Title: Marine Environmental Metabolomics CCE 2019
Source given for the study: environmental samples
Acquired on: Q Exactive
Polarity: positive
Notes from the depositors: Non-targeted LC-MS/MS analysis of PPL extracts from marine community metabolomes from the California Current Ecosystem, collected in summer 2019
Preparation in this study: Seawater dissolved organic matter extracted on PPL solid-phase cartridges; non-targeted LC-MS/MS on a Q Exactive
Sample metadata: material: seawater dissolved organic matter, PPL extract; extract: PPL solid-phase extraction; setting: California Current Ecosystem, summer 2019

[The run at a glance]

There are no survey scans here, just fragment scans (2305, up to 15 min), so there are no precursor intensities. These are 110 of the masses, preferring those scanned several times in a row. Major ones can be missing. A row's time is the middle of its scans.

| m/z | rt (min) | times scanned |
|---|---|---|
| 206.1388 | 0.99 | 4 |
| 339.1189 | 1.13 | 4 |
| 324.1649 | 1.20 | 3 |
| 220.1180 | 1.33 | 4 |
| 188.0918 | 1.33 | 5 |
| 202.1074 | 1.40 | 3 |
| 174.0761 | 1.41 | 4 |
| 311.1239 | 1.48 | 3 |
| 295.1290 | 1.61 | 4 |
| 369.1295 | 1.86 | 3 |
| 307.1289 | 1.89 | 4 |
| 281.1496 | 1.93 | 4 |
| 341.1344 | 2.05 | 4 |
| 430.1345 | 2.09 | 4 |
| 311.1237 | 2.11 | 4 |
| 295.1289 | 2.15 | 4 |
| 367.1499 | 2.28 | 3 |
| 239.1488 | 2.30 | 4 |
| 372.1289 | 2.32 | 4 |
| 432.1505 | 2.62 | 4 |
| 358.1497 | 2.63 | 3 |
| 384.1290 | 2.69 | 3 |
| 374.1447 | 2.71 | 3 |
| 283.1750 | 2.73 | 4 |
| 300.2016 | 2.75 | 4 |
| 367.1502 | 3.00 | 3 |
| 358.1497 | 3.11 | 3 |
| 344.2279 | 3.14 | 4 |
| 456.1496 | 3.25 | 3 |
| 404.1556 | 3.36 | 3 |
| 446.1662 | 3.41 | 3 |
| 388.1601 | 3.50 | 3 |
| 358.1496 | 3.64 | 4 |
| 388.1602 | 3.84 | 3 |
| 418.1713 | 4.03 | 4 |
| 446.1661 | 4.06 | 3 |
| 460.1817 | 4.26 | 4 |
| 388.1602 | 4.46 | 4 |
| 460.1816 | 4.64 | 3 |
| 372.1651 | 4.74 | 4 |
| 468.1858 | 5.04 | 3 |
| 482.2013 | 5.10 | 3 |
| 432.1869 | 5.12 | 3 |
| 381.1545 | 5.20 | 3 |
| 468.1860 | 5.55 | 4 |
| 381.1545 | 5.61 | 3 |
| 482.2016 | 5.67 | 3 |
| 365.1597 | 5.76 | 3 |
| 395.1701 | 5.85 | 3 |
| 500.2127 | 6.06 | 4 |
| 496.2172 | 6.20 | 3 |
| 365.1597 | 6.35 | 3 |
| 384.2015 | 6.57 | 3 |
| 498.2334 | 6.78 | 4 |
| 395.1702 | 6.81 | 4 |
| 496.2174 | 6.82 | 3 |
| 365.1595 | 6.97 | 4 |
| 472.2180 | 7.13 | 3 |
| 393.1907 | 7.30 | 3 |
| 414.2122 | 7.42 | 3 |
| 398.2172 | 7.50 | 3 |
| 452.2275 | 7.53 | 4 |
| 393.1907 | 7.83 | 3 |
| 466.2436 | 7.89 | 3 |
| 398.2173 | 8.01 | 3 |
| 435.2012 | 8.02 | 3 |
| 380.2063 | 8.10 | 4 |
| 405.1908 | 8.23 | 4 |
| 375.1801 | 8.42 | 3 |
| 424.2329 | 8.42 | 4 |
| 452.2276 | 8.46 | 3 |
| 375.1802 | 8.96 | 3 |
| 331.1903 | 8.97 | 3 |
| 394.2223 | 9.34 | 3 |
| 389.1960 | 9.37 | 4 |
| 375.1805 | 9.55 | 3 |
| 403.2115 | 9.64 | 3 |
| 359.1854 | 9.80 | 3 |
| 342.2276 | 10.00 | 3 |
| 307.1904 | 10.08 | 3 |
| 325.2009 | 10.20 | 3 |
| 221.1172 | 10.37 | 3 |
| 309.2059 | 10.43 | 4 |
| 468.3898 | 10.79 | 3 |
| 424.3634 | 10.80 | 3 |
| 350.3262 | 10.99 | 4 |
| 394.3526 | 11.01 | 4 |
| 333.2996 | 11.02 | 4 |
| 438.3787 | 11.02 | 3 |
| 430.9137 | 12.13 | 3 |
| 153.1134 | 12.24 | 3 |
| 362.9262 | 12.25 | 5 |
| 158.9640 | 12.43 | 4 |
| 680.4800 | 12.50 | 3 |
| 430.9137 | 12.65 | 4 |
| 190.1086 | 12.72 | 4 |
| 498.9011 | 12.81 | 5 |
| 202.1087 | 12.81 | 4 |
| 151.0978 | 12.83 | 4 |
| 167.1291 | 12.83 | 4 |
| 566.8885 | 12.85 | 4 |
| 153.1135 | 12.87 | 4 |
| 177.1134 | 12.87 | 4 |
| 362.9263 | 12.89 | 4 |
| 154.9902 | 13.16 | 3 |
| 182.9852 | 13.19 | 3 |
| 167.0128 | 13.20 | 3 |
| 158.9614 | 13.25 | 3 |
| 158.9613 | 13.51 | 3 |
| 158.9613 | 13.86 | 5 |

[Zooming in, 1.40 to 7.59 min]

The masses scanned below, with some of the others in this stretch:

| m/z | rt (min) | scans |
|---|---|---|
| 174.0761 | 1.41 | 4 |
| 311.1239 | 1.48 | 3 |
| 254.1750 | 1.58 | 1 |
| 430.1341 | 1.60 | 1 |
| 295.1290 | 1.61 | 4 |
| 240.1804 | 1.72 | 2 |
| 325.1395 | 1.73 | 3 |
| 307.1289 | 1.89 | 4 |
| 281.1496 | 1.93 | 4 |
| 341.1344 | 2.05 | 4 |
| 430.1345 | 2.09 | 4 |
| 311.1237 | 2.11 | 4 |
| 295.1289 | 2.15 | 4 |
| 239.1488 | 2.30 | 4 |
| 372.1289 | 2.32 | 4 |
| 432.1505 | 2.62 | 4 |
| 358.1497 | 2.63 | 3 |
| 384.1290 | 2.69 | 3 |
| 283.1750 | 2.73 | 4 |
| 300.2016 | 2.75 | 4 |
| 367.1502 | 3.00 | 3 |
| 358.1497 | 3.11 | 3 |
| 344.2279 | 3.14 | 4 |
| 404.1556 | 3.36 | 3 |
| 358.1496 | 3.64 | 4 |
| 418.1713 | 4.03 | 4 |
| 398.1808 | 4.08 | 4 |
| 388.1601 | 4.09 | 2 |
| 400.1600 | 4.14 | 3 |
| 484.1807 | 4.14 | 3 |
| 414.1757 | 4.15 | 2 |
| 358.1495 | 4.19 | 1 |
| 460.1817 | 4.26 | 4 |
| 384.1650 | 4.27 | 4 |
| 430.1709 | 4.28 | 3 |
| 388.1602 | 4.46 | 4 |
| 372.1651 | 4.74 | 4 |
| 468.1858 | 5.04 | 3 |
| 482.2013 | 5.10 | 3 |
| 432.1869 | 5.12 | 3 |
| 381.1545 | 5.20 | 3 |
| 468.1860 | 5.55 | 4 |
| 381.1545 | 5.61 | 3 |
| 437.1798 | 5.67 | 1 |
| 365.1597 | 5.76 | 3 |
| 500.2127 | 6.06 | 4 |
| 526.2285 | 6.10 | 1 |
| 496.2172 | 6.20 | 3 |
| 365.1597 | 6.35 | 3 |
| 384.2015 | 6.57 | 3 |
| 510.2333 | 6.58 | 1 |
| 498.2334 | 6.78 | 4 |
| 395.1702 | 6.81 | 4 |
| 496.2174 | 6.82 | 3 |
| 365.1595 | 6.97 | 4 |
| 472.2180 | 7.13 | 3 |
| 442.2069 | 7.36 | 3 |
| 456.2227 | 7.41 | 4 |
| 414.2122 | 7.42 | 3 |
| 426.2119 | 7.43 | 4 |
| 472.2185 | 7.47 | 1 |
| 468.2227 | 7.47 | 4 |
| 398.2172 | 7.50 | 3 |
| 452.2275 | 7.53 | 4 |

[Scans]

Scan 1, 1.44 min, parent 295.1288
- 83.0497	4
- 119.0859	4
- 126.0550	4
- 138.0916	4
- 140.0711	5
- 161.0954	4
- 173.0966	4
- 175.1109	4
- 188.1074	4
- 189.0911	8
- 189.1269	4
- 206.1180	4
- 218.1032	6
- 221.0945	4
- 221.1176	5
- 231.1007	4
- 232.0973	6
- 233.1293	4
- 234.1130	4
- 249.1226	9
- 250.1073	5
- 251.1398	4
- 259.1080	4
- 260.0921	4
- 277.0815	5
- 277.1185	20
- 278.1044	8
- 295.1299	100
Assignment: Composition C14H19N2O5+; not identified further. Confidence 1.00.
Peak assignments: 83.0497 C5H7O+ | 119.0859 C9H11+ | 126.0550 C6H8NO2+ | 138.0916 C8H12NO+ | 140.0711 C7H10NO2+ | 173.0966 C12H13O+ | 188.1074 C12H14NO+ | 189.0911 C12H13O2+ | 206.1180 C12H16NO2+ loss of C2H3NO3 | 218.1032 C9H16NO5+ loss of C5H3N | 221.1176 C13H17O3+ loss of CH2N2O2 | 232.0973 C13H14NO3+ loss of CH5NO2 | 233.1293 C13H17N2O2+ loss of CH2O3 | 234.1130 C13H16NO3+ loss of CH3NO2 | 250.1073 C13H16NO4+ loss of CH3NO | 251.1398 C13H19N2O3+ loss of CO2 | 259.1080 C14H15N2O3+ loss of 2 H2O | 260.0921 C14H14NO4+ loss of H2O + NH3 | 277.1185 C14H17N2O4+ loss of H2O | 295.1299 precursor

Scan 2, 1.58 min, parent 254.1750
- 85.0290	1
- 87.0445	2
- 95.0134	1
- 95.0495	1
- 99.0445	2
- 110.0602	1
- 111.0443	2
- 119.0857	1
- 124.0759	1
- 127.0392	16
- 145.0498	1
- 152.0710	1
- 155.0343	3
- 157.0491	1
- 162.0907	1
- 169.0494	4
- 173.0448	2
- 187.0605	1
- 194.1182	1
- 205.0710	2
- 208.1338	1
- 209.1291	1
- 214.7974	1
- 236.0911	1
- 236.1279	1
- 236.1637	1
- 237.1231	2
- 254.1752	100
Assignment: Tentative composition C14H24NO3+. Confidence 0.65.
Peak assignments: 85.0290 C4H5O2+ | 87.0445 C4H7O2+ | 95.0134 C5H3O2+ | 95.0495 C6H7O+ | 99.0445 C5H7O2+ | 110.0602 C6H8NO+ | 111.0443 C6H7O2+ | 119.0857 C9H11+ | 124.0759 C7H10NO+ | 127.0392 C6H7O3+ | 152.0710 C8H10NO2+ | 194.1182 C11H16NO2+ loss of C3H8O | 208.1338 C12H18NO2+ loss of C2H6O | 254.1752 precursor

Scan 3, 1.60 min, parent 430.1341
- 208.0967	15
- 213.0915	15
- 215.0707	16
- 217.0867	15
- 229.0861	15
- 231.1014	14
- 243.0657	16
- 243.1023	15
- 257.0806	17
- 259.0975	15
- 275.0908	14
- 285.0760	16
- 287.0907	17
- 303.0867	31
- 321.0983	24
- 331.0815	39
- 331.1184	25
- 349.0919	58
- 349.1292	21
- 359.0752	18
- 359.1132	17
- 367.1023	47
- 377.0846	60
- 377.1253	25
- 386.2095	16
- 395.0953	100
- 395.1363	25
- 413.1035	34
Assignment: Likely formula C18H20O11 ([M+NH4]+, ion C18H24NO11+). Confidence 0.92.
Peak assignments: 208.0967 C11H14NO3+ | 213.0915 C14H13O2+ | 215.0707 C13H11O3+ | 217.0867 C13H13O3+ | 229.0861 C14H13O3+ | 231.1014 C14H15O3+ | 243.1023 C15H15O3+ | 259.0975 C15H15O4+ | 285.0760 C16H13O5+ | 303.0867 C16H15O6+ | 321.0983 C16H17O7+ | 331.0815 C17H15O7+ | 349.0919 C17H17O8+ | 367.1023 C17H19O9+ loss of CH5NO2

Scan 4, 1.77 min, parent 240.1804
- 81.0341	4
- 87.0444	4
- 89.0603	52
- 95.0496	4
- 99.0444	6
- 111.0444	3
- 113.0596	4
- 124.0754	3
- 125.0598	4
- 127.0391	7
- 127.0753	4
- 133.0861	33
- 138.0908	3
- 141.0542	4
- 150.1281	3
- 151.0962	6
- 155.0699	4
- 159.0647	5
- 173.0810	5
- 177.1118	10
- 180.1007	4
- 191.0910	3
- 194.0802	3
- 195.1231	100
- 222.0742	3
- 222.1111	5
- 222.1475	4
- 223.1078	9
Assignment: Likely formula C10H22O5 ([M+NH4]+, ion C10H26NO5+). Confidence 0.90. Likely class: Organooxygen compounds.
Candidates for C10H22O5 [M+NH4]+, with the chance of each: 0.43 3,6,9,12-Tetraoxatetradecan-1-ol, CCOCCOCCOCCOCCO | 0.57 none of these
Peak assignments: 89.0603 C4H9O2+ | 99.0444 C5H7O2+ | 151.0962 C6H15O4+ loss of C4H11NO | 177.1118 C8H17O4+ | 195.1231 C8H19O5+ loss of C2H7N

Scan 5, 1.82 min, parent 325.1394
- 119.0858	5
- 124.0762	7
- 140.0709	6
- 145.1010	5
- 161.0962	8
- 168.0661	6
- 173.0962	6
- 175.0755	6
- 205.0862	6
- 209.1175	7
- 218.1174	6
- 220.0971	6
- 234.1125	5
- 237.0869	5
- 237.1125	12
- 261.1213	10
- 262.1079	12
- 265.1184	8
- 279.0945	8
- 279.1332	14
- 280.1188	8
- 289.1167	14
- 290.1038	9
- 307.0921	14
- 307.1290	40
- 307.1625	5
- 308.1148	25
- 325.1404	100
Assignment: Composition C15H21N2O6+; not identified further. Confidence 0.99.
Peak assignments: 119.0858 C9H11+ | 124.0762 C7H10NO+ | 140.0709 C7H10NO2+ | 145.1010 C11H13+ | 161.0962 C11H13O+ | 168.0661 C8H10NO3+ | 173.0962 C12H13O+ | 175.0755 C11H11O2+ | 205.0862 C12H13O3+ | 209.1175 C12H17O3+ | 218.1174 C13H16NO2+ | 220.0971 C12H14NO3+ | 234.1125 C13H16NO3+ loss of C2H5NO3 | 237.0869 C11H13N2O4+ loss of C4H8O2 | 237.1125 C13H17O4+ loss of C2H4N2O2 | 262.1079 C14H16NO4+ loss of CH5NO2 | 265.1184 C13H17N2O4+ loss of C2H4O2 | 280.1188 C14H18NO5+ loss of CH3NO | 290.1038 C15H16NO5+ loss of H2O + NH3 | 307.1290 C15H19N2O5+ loss of H2O | 308.1148 C15H18NO6+ loss of NH3 | 325.1404 precursor

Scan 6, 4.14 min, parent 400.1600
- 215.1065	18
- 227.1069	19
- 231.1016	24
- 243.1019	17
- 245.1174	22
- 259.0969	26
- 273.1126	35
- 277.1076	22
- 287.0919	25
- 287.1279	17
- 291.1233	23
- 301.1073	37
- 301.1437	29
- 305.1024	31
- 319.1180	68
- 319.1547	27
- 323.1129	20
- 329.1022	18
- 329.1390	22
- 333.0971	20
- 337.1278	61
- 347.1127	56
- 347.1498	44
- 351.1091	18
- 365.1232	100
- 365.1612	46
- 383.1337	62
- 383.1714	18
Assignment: Likely formula C18H22O9 ([M+NH4]+, ion C18H26NO9+). Confidence 0.98.
Peak assignments: 215.1065 C14H15O2+ | 227.1069 C15H15O2+ | 231.1016 C14H15O3+ | 243.1019 C15H15O3+ | 245.1174 C15H17O3+ | 259.0969 C15H15O4+ | 273.1126 C16H17O4+ | 277.1076 C15H17O5+ | 287.0919 C16H15O5+ | 287.1279 C17H19O4+ | 291.1233 C16H19O5+ | 301.1073 C17H17O5+ | 305.1024 C16H17O6+ | 319.1180 C17H19O6+ | 323.1129 C16H19O7+ loss of C2H7NO2 | 329.1022 C18H17O6+ | 333.0971 C17H17O7+ | 347.1127 C18H19O7+ loss of 2 H2O + NH3 | 351.1091 C17H19O8+ | 365.1232 C18H21O8+ loss of H2O + NH3 | 383.1337 C18H23O9+ loss of NH3

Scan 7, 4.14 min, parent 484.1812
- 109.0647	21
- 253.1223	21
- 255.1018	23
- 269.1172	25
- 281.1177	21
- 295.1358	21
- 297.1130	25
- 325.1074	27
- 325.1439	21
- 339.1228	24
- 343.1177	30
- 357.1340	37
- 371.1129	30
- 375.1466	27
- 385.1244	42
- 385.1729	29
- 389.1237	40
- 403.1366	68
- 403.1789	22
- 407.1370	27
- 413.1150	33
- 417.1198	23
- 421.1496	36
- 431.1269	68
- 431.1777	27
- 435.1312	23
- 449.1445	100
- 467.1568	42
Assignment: Composition C22H30NO11+; not identified further. Confidence 0.99.
Peak assignments: 109.0647 C7H9O+ | 253.1223 C17H17O2+ | 255.1018 C16H15O3+ | 269.1172 C17H17O3+ | 325.1074 C19H17O5+ | 325.1439 C20H21O4+ | 339.1228 C20H19O5+ | 343.1177 C19H19O6+ | 357.1340 C20H21O6+ | 371.1129 C20H19O7+ | 385.1729 C18H27NO8+• | 389.1237 C20H21O8+ | 417.1198 C21H21O9+ | 421.1496 C21H25O9+ loss of CH5NO2 | 435.1312 C21H23O10+ | 449.1445 C22H25O10+ loss of H2O + NH3 | 467.1568 C22H27O11+ loss of NH3

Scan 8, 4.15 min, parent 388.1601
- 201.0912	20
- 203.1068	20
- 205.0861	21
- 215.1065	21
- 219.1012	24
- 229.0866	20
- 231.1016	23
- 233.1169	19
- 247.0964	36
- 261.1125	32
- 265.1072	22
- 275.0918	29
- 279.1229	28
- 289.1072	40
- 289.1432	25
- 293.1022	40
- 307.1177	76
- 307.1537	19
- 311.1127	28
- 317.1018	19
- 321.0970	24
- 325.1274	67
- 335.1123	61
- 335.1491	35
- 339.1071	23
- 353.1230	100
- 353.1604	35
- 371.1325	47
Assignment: Likely formula C17H22O9 ([M+NH4]+, ion C17H26NO9+). Confidence 0.97. Likely class: Prenol lipids.
Peak assignments: 201.0912 C13H13O2+ | 203.1068 C13H15O2+ | 205.0861 C12H13O3+ | 215.1065 C14H15O2+ | 229.0866 C14H13O3+ | 231.1016 C14H15O3+ | 247.0964 C14H15O4+ | 261.1125 C15H17O4+ | 265.1072 C14H17O5+ | 275.0918 C15H15O5+ | 279.1229 C15H19O5+ | 289.1072 C16H17O5+ | 293.1022 C15H17O6+ | 307.1177 C16H19O6+ | 311.1127 C15H19O7+ loss of C2H7NO2 | 317.1018 C17H17O6+ | 321.0970 C16H17O7+ | 353.1230 C17H21O8+ loss of H2O + NH3

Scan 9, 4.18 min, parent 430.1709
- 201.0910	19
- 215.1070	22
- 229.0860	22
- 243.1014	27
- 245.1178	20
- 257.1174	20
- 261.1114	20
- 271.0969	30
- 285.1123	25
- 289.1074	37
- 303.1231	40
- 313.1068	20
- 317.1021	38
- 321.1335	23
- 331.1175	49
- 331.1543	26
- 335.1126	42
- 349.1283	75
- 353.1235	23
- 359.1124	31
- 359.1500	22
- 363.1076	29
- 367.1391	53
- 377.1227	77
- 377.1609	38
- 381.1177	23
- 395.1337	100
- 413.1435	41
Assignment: Likely formula C19H24O10 ([M+NH4]+, ion C19H28NO10+). Confidence 0.97.
Peak assignments: 201.0910 C13H13O2+ | 215.1070 C14H15O2+ | 229.0860 C14H13O3+ | 245.1178 C15H17O3+ | 257.1174 C16H17O3+ | 271.0969 C16H15O4+ | 285.1123 C17H17O4+ | 289.1074 C16H17O5+ | 303.1231 C17H19O5+ | 317.1021 C17H17O6+ | 321.1335 C17H21O6+ | 331.1175 C18H19O6+ | 335.1126 C17H19O7+ | 349.1283 C18H21O7+ | 353.1235 C17H21O8+ loss of C2H7NO2 | 359.1124 C19H19O7+ | 363.1076 C18H19O8+ | 367.1391 C18H23O8+ loss of CH5NO2 | 395.1337 C19H23O9+ loss of H2O + NH3

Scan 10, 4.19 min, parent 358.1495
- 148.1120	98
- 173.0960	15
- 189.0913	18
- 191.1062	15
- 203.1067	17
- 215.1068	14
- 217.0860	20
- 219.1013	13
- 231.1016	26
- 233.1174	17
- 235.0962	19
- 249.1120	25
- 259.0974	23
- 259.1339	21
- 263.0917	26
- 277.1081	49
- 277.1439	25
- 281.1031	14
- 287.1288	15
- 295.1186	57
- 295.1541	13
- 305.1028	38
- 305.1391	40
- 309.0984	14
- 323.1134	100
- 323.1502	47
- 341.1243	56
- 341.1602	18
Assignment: Composition C16H24NO8+; not identified further. Confidence 1.00.
Peak assignments: 173.0960 C12H13O+ | 189.0913 C12H13O2+ | 203.1067 C13H15O2+ | 215.1068 C14H15O2+ | 217.0860 C13H13O3+ | 231.1016 C14H15O3+ | 233.1174 C14H17O3+ | 249.1120 C14H17O4+ | 259.0974 C15H15O4+ | 263.0917 C14H15O5+ | 277.1081 C15H17O5+ | 281.1031 C14H17O6+ loss of C2H7NO2 | 295.1186 C15H19O6+ loss of CH5NO2 | 305.1028 C16H17O6+ loss of 2 H2O + NH3 | 309.0984 C15H17O7+ | 323.1134 C16H19O7+ loss of H2O + NH3 | 341.1243 C16H21O8+ loss of NH3

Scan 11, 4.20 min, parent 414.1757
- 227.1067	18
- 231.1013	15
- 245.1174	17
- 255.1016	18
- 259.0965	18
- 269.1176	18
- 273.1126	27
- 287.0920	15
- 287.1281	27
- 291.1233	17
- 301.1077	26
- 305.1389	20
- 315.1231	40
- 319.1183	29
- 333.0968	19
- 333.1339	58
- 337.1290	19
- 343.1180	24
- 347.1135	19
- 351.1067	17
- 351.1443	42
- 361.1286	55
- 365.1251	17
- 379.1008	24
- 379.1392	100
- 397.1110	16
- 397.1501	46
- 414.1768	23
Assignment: Likely formula C19H24O9 ([M+NH4]+, ion C19H28NO9+). Confidence 0.98.
Peak assignments: 227.1067 C15H15O2+ | 245.1174 C15H17O3+ | 255.1016 C16H15O3+ | 269.1176 C17H17O3+ | 273.1126 C16H17O4+ | 287.0920 C16H15O5+ | 287.1281 C17H19O4+ | 291.1233 C16H19O5+ | 301.1077 C17H17O5+ | 305.1389 C17H21O5+ | 315.1231 C18H19O5+ | 319.1183 C17H19O6+ | 333.0968 C17H17O7+ | 333.1339 C18H21O6+ | 337.1290 C17H21O7+ loss of C2H7NO2 | 343.1180 C19H19O6+ | 347.1135 C18H19O7+ | 351.1443 C18H23O7+ loss of CH5NO2 | 361.1286 C19H21O7+ loss of 2 H2O + NH3 | 365.1251 C18H21O8+ | 379.1392 C19H23O8+ loss of H2O + NH3 | 397.1501 C19H25O9+ loss of NH3 | 414.1768 precursor

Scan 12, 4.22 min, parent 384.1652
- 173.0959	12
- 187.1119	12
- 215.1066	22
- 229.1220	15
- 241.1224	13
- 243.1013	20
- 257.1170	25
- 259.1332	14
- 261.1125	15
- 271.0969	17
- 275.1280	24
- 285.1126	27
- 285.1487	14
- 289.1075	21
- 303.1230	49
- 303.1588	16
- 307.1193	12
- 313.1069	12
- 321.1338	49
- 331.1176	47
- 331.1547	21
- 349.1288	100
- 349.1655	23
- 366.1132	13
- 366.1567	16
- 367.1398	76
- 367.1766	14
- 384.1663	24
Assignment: Likely formula C18H22O8 ([M+NH4]+, ion C18H26NO8+). Confidence 0.97.
Peak assignments: 173.0959 C12H13O+ | 187.1119 C13H15O+ | 215.1066 C14H15O2+ | 241.1224 C16H17O2+ | 259.1332 C16H19O3+ | 261.1125 C15H17O4+ | 271.0969 C16H15O4+ | 275.1280 C16H19O4+ | 285.1126 C17H17O4+ | 289.1075 C16H17O5+ | 303.1230 C17H19O5+ | 307.1193 C16H19O6+ loss of C2H7NO2 | 313.1069 C18H17O5+ | 321.1338 C17H21O6+ loss of CH5NO2 | 331.1176 C18H19O6+ loss of 2 H2O + NH3 | 349.1288 C18H21O7+ loss of H2O + NH3 | 366.1567 C18H24NO7+ loss of H2O | 367.1398 C18H23O8+ loss of NH3 | 384.1663 precursor

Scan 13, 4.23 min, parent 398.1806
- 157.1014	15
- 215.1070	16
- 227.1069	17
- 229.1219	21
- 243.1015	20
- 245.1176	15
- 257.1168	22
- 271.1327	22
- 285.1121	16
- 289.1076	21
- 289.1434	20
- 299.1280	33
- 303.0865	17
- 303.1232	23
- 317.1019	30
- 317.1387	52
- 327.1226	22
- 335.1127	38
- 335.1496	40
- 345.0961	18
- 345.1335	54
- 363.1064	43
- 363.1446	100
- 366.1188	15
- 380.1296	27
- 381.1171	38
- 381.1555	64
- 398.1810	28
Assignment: Likely formula C19H24O8 ([M+NH4]+, ion C19H28NO8+). Confidence 0.97.
Peak assignments: 157.1014 C12H13+ | 215.1070 C14H15O2+ | 245.1176 C15H17O3+ | 271.1327 C17H19O3+ | 285.1121 C17H17O4+ | 289.1076 C16H17O5+ | 289.1434 C17H21O4+ | 299.1280 C18H19O4+ | 303.0865 C16H15O6+ | 303.1232 C17H19O5+ | 317.1019 C17H17O6+ | 317.1387 C18H21O5+ | 327.1226 C19H19O5+ | 335.1127 C17H19O7+ | 335.1496 C18H23O6+ loss of CH5NO2 | 345.1335 C19H21O6+ loss of 2 H2O + NH3 | 363.1446 C19H23O7+ loss of H2O + NH3 | 381.1555 C19H25O8+ loss of NH3 | 398.1810 precursor

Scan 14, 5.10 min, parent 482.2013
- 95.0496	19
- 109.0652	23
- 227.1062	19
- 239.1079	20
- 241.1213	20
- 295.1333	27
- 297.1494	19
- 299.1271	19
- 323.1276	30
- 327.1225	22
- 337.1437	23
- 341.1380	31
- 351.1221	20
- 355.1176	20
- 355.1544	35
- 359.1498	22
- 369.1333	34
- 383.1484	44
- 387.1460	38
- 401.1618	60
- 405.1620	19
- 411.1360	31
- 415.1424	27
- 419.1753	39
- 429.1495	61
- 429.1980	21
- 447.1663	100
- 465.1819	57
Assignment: Likely formula C23H28O10 ([M+NH4]+, ion C23H32NO10+). Confidence 0.91.
Peak assignments: 95.0496 C6H7O+ | 109.0652 C7H9O+ | 239.1079 C16H15O2+ | 297.1494 C19H21O3+ | 323.1276 C20H19O4+ | 337.1437 C21H21O4+ | 355.1176 C20H19O6+ | 355.1544 C21H23O5+ | 359.1498 C20H23O6+ | 369.1333 C21H21O6+ | 387.1460 C21H23O7+ | 401.1618 C22H25O7+ | 447.1663 C23H27O9+ loss of H2O + NH3

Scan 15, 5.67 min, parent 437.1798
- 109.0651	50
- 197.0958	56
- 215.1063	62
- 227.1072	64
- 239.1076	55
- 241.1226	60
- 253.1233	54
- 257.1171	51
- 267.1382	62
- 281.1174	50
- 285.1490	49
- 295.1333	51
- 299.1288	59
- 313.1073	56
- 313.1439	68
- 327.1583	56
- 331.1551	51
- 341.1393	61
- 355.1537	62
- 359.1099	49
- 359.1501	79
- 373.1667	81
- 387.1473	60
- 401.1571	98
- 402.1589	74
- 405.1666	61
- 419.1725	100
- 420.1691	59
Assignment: Likely formula C22H28O9 ([M+H]+, ion C22H29O9+). Confidence 0.93.
Peak assignments: 109.0651 C7H9O+ | 197.0958 C14H13O+ | 227.1072 C15H15O2+ | 239.1076 C16H15O2+ | 241.1226 C16H17O2+ | 253.1233 C17H17O2+ | 257.1171 C16H17O3+ | 267.1382 C18H19O2+ | 285.1490 C18H21O3+ | 295.1333 C19H19O3+ | 299.1288 C18H19O4+ | 313.1439 C19H21O4+ | 331.1551 C19H23O5+ | 341.1393 C20H21O5+ | 359.1501 C20H23O6+ loss of C2H6O3 | 373.1667 C21H25O6+ loss of CH2O2 + H2O | 419.1725 C22H27O8+ loss of H2O

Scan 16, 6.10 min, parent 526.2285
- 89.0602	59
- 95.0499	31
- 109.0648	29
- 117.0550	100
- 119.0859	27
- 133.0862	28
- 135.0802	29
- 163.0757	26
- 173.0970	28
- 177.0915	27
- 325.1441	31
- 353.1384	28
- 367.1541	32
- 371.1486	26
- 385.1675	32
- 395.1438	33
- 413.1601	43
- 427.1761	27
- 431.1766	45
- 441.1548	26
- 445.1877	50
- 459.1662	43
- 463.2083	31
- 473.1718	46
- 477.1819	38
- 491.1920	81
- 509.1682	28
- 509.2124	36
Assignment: Tentative composition C25H36NO11+. Confidence 0.79.
Peak assignments: 89.0602 C4H9O2+ | 95.0499 C6H7O+ | 109.0648 C7H9O+ | 117.0550 C5H9O3+ | 119.0859 C9H11+ | 133.0862 C6H13O3+ | 135.0802 C9H11O+ | 163.0757 C10H11O2+ | 173.0970 C12H13O+ | 177.0915 C11H13O2+ | 367.1541 C22H23O5+ | 395.1438 C15H25NO11+• | 413.1601 C23H25O7+ | 427.1761 C24H27O7+ | 441.1548 C24H25O8+ | 445.1877 C24H29O8+ | 459.1662 C24H27O9+ | 491.1920 C25H31O10+ loss of H2O + NH3

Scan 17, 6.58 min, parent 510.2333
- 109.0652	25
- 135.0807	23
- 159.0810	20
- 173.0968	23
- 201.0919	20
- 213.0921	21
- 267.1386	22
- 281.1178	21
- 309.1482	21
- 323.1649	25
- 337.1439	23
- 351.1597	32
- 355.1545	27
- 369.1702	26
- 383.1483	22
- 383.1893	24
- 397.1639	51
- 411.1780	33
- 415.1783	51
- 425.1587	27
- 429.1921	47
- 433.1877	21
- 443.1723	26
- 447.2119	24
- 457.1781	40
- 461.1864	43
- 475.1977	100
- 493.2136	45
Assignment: Composition C25H36NO10+; not identified further. Confidence 0.91.
Peak assignments: 109.0652 C7H9O+ | 135.0807 C9H11O+ | 159.0810 C11H11O+ | 173.0968 C12H13O+ | 201.0919 C13H13O2+ | 213.0921 C14H13O2+ | 267.1386 C18H19O2+ | 351.1597 C22H23O4+ | 369.1702 C22H25O5+ | 429.1921 C24H29O7+ | 433.1877 C23H29O8+ loss of C2H7NO2 | 443.1723 C24H27O8+ | 447.2119 C20H33NO10+• | 475.1977 C25H31O9+ loss of H2O + NH3

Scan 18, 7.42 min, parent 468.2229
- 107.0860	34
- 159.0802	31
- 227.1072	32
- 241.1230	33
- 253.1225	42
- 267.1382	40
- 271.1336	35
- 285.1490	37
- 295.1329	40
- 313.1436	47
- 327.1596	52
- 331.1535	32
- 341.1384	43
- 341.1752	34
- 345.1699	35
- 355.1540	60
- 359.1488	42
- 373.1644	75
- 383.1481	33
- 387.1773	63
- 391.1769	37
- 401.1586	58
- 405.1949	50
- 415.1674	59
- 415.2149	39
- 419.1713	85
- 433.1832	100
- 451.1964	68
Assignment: Likely formula C23H30O9 ([M+NH4]+, ion C23H34NO9+). Confidence 0.96.
Peak assignments: 107.0860 C8H11+ | 159.0802 C11H11O+ | 227.1072 C15H15O2+ | 241.1230 C16H17O2+ | 253.1225 C17H17O2+ | 271.1336 C17H19O3+ | 285.1490 C18H21O3+ | 327.1596 C20H23O4+ | 341.1384 C20H21O5+ | 341.1752 C21H25O4+ | 345.1699 C20H25O5+ | 355.1540 C21H23O5+ | 359.1488 C20H23O6+ | 373.1644 C21H25O6+ | 391.1769 C21H27O7+ loss of C2H7NO2 | 419.1713 C22H27O8+ | 451.1964 C23H31O9+ loss of NH3

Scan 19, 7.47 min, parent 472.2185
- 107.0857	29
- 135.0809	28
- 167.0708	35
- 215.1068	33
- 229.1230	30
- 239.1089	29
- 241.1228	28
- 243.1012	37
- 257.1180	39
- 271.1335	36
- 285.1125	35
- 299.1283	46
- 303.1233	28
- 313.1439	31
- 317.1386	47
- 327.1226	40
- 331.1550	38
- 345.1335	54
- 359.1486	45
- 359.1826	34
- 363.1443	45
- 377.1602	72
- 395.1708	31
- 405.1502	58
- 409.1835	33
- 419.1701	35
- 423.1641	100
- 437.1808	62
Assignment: Likely formula C22H30O10 ([M+NH4]+, ion C22H34NO10+). Confidence 0.90.
Peak assignments: 107.0857 C8H11+ | 135.0809 C9H11O+ | 167.0708 C9H11O3+ | 215.1068 C14H15O2+ | 229.1230 C15H17O2+ | 241.1228 C16H17O2+ | 257.1180 C16H17O3+ | 313.1439 C19H21O4+ | 327.1226 C19H19O5+ | 331.1550 C19H23O5+ | 345.1335 C19H21O6+ | 363.1443 C19H23O7+ | 377.1602 C20H25O7+ | 395.1708 C20H27O8+ loss of C2H7NO2 | 419.1701 C22H27O8+ loss of 2 H2O + NH3 | 437.1808 C22H29O9+ loss of H2O + NH3

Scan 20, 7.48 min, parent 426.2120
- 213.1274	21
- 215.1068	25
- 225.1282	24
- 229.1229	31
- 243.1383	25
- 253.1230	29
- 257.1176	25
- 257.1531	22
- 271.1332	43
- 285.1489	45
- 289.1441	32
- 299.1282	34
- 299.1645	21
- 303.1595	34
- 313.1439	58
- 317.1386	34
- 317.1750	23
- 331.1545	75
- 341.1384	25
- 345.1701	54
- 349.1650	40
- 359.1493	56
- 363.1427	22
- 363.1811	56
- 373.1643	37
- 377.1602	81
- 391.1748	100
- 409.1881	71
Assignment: Likely formula C21H28O8 ([M+NH4]+, ion C21H32NO8+). Confidence 0.96.
Peak assignments: 213.1274 C15H17O+ | 215.1068 C14H15O2+ | 225.1282 C16H17O+ | 229.1229 C15H17O2+ | 243.1383 C16H19O2+ | 285.1489 C18H21O3+ | 289.1441 C17H21O4+ | 299.1282 C18H19O4+ | 299.1645 C19H23O3+ | 303.1595 C18H23O4+ | 313.1439 C19H21O4+ | 317.1386 C18H21O5+ | 317.1750 C19H25O4+ | 331.1545 C19H23O5+ | 341.1384 C20H21O5+ | 345.1701 C20H25O5+ | 349.1650 C19H25O6+ loss of C2H7NO2 | 359.1493 C20H23O6+ | 363.1811 C20H27O6+ loss of CH5NO2 | 373.1643 C21H25O6+ loss of 2 H2O + NH3 | 377.1602 C20H25O7+ | 409.1881 C21H29O8+ loss of NH3

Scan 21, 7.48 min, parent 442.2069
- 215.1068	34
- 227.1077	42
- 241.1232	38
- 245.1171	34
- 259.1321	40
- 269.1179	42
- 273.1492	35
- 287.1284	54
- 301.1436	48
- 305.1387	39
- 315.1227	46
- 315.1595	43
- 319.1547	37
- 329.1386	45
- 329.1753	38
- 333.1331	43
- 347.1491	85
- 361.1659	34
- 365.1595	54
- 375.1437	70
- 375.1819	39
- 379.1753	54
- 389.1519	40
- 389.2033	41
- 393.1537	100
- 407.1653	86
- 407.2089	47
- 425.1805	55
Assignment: Likely formula C21H28O9 ([M+NH4]+, ion C21H32NO9+). Confidence 0.96.
Peak assignments: 215.1068 C14H15O2+ | 227.1077 C15H15O2+ | 241.1232 C16H17O2+ | 245.1171 C15H17O3+ | 273.1492 C17H21O3+ | 301.1436 C18H21O4+ | 305.1387 C17H21O5+ | 315.1227 C18H19O5+ | 315.1595 C19H23O4+ | 319.1547 C18H23O5+ | 329.1386 C19H21O5+ | 329.1753 C20H25O4+ | 333.1331 C18H21O6+ | 347.1491 C19H23O6+ | 361.1659 C20H25O6+ | 365.1595 C19H25O7+ loss of C2H7NO2 | 375.1437 C20H23O7+ | 379.1753 C20H27O7+ loss of CH5NO2 | 425.1805 C21H29O9+ loss of NH3

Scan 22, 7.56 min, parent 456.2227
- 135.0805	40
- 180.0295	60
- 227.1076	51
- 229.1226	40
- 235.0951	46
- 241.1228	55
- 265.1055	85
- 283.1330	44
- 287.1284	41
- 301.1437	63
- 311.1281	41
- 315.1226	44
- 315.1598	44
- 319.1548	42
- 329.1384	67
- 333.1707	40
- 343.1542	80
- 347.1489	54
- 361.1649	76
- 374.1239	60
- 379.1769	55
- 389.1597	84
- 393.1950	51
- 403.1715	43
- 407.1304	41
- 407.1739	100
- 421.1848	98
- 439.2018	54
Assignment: Composition C22H34NO9+; not identified further. Confidence 0.99.
Peak assignments: 135.0805 C9H11O+ | 180.0295 C8H6NO4+ | 227.1076 C15H15O2+ | 229.1226 C15H17O2+ | 241.1228 C16H17O2+ | 311.1281 C19H19O4+ | 315.1598 C19H23O4+ | 319.1548 C18H23O5+ | 329.1384 C19H21O5+ | 333.1707 C19H25O5+ | 343.1542 C20H23O5+ | 347.1489 C19H23O6+ | 361.1649 C20H25O6+ | 379.1769 C20H27O7+ loss of C2H7NO2 | 389.1597 C21H25O7+

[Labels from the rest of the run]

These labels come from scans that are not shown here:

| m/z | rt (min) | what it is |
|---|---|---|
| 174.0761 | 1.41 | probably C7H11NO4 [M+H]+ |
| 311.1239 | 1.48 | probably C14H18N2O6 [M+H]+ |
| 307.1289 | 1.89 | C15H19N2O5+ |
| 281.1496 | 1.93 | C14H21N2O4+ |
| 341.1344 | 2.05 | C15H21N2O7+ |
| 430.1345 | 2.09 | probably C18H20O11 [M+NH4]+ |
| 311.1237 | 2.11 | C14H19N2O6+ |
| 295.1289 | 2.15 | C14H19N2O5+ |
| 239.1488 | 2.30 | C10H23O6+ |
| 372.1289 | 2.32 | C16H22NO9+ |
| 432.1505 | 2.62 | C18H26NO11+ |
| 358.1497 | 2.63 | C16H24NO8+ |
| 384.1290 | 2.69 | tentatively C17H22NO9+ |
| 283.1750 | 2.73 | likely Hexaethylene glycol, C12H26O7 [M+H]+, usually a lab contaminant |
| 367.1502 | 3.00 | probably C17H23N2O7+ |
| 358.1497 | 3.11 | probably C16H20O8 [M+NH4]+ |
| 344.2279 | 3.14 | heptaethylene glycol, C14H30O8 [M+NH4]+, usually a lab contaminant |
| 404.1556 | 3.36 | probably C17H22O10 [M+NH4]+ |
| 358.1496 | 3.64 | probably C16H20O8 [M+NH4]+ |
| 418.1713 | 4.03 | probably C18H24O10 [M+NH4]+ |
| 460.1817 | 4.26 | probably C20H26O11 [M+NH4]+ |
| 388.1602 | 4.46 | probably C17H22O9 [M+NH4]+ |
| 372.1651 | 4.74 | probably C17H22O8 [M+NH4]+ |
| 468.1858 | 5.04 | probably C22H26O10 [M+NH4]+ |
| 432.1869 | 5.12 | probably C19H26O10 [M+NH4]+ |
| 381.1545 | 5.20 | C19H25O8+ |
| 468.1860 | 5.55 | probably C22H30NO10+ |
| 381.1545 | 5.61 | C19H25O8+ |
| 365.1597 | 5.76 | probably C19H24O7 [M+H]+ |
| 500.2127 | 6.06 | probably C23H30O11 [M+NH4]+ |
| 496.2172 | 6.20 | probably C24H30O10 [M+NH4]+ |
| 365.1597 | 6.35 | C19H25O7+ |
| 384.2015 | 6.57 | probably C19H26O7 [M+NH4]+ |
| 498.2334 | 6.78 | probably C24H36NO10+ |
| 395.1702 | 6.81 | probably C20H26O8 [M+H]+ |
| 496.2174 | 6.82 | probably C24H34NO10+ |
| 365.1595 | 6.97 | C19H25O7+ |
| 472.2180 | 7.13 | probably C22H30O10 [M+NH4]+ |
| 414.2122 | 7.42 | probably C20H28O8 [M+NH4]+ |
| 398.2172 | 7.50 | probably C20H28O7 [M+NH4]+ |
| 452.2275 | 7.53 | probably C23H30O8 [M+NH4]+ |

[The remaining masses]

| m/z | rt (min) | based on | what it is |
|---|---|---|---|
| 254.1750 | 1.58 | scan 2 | tentatively C14H24NO3+ |
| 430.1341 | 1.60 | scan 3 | probably C18H20O11 [M+NH4]+ |
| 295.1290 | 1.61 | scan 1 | C14H19N2O5+ |
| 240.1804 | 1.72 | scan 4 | probably C10H22O5 [M+NH4]+ |
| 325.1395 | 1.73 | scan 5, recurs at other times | C15H21N2O6+ (perhaps background, or a peak's tail) |
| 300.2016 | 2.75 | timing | probably [M+NH4]+ of the molecule that gives 283.1750 (likely Hexaethylene glycol), usually a lab contaminant |
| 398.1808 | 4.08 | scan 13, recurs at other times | probably C19H24O8 [M+NH4]+ (perhaps background, or a peak's tail) |
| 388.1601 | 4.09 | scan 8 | probably C17H22O9 [M+NH4]+ |
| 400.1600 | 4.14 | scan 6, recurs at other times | probably C18H22O9 [M+NH4]+ (perhaps background, or a peak's tail) |
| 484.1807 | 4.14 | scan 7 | C22H30NO11+ |
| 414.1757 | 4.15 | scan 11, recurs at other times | probably C19H24O9 [M+NH4]+ (perhaps background, or a peak's tail) |
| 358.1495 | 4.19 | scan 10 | C16H24NO8+ |
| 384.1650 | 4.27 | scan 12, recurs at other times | probably C18H22O8 [M+NH4]+ (perhaps background, or a peak's tail) |
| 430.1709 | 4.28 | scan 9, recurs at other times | probably C19H24O10 [M+NH4]+ (perhaps background, or a peak's tail) |
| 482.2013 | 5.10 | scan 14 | probably C23H28O10 [M+NH4]+ |
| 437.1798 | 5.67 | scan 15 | probably C22H28O9 [M+H]+ |
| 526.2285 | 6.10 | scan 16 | tentatively C25H36NO11+ |
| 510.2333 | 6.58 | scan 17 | C25H36NO10+ |
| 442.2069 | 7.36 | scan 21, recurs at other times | probably C21H28O9 [M+NH4]+ (perhaps background, or a peak's tail) |
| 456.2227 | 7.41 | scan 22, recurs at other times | C22H34NO9+ (perhaps background, or a peak's tail) |
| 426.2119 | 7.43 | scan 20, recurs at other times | probably C21H28O8 [M+NH4]+ (perhaps background, or a peak's tail) |
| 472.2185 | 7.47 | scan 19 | probably C22H30O10 [M+NH4]+ |
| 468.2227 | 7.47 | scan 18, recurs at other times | probably C23H30O9 [M+NH4]+ (perhaps background, or a peak's tail) |

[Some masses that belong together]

- At 2.73 min, 2 masses probably come from one molecule, likely Hexaethylene glycol (C12H26O7), usually a lab contaminant: 283.1750 [M+H]+ and 300.2016 [M+NH4]+.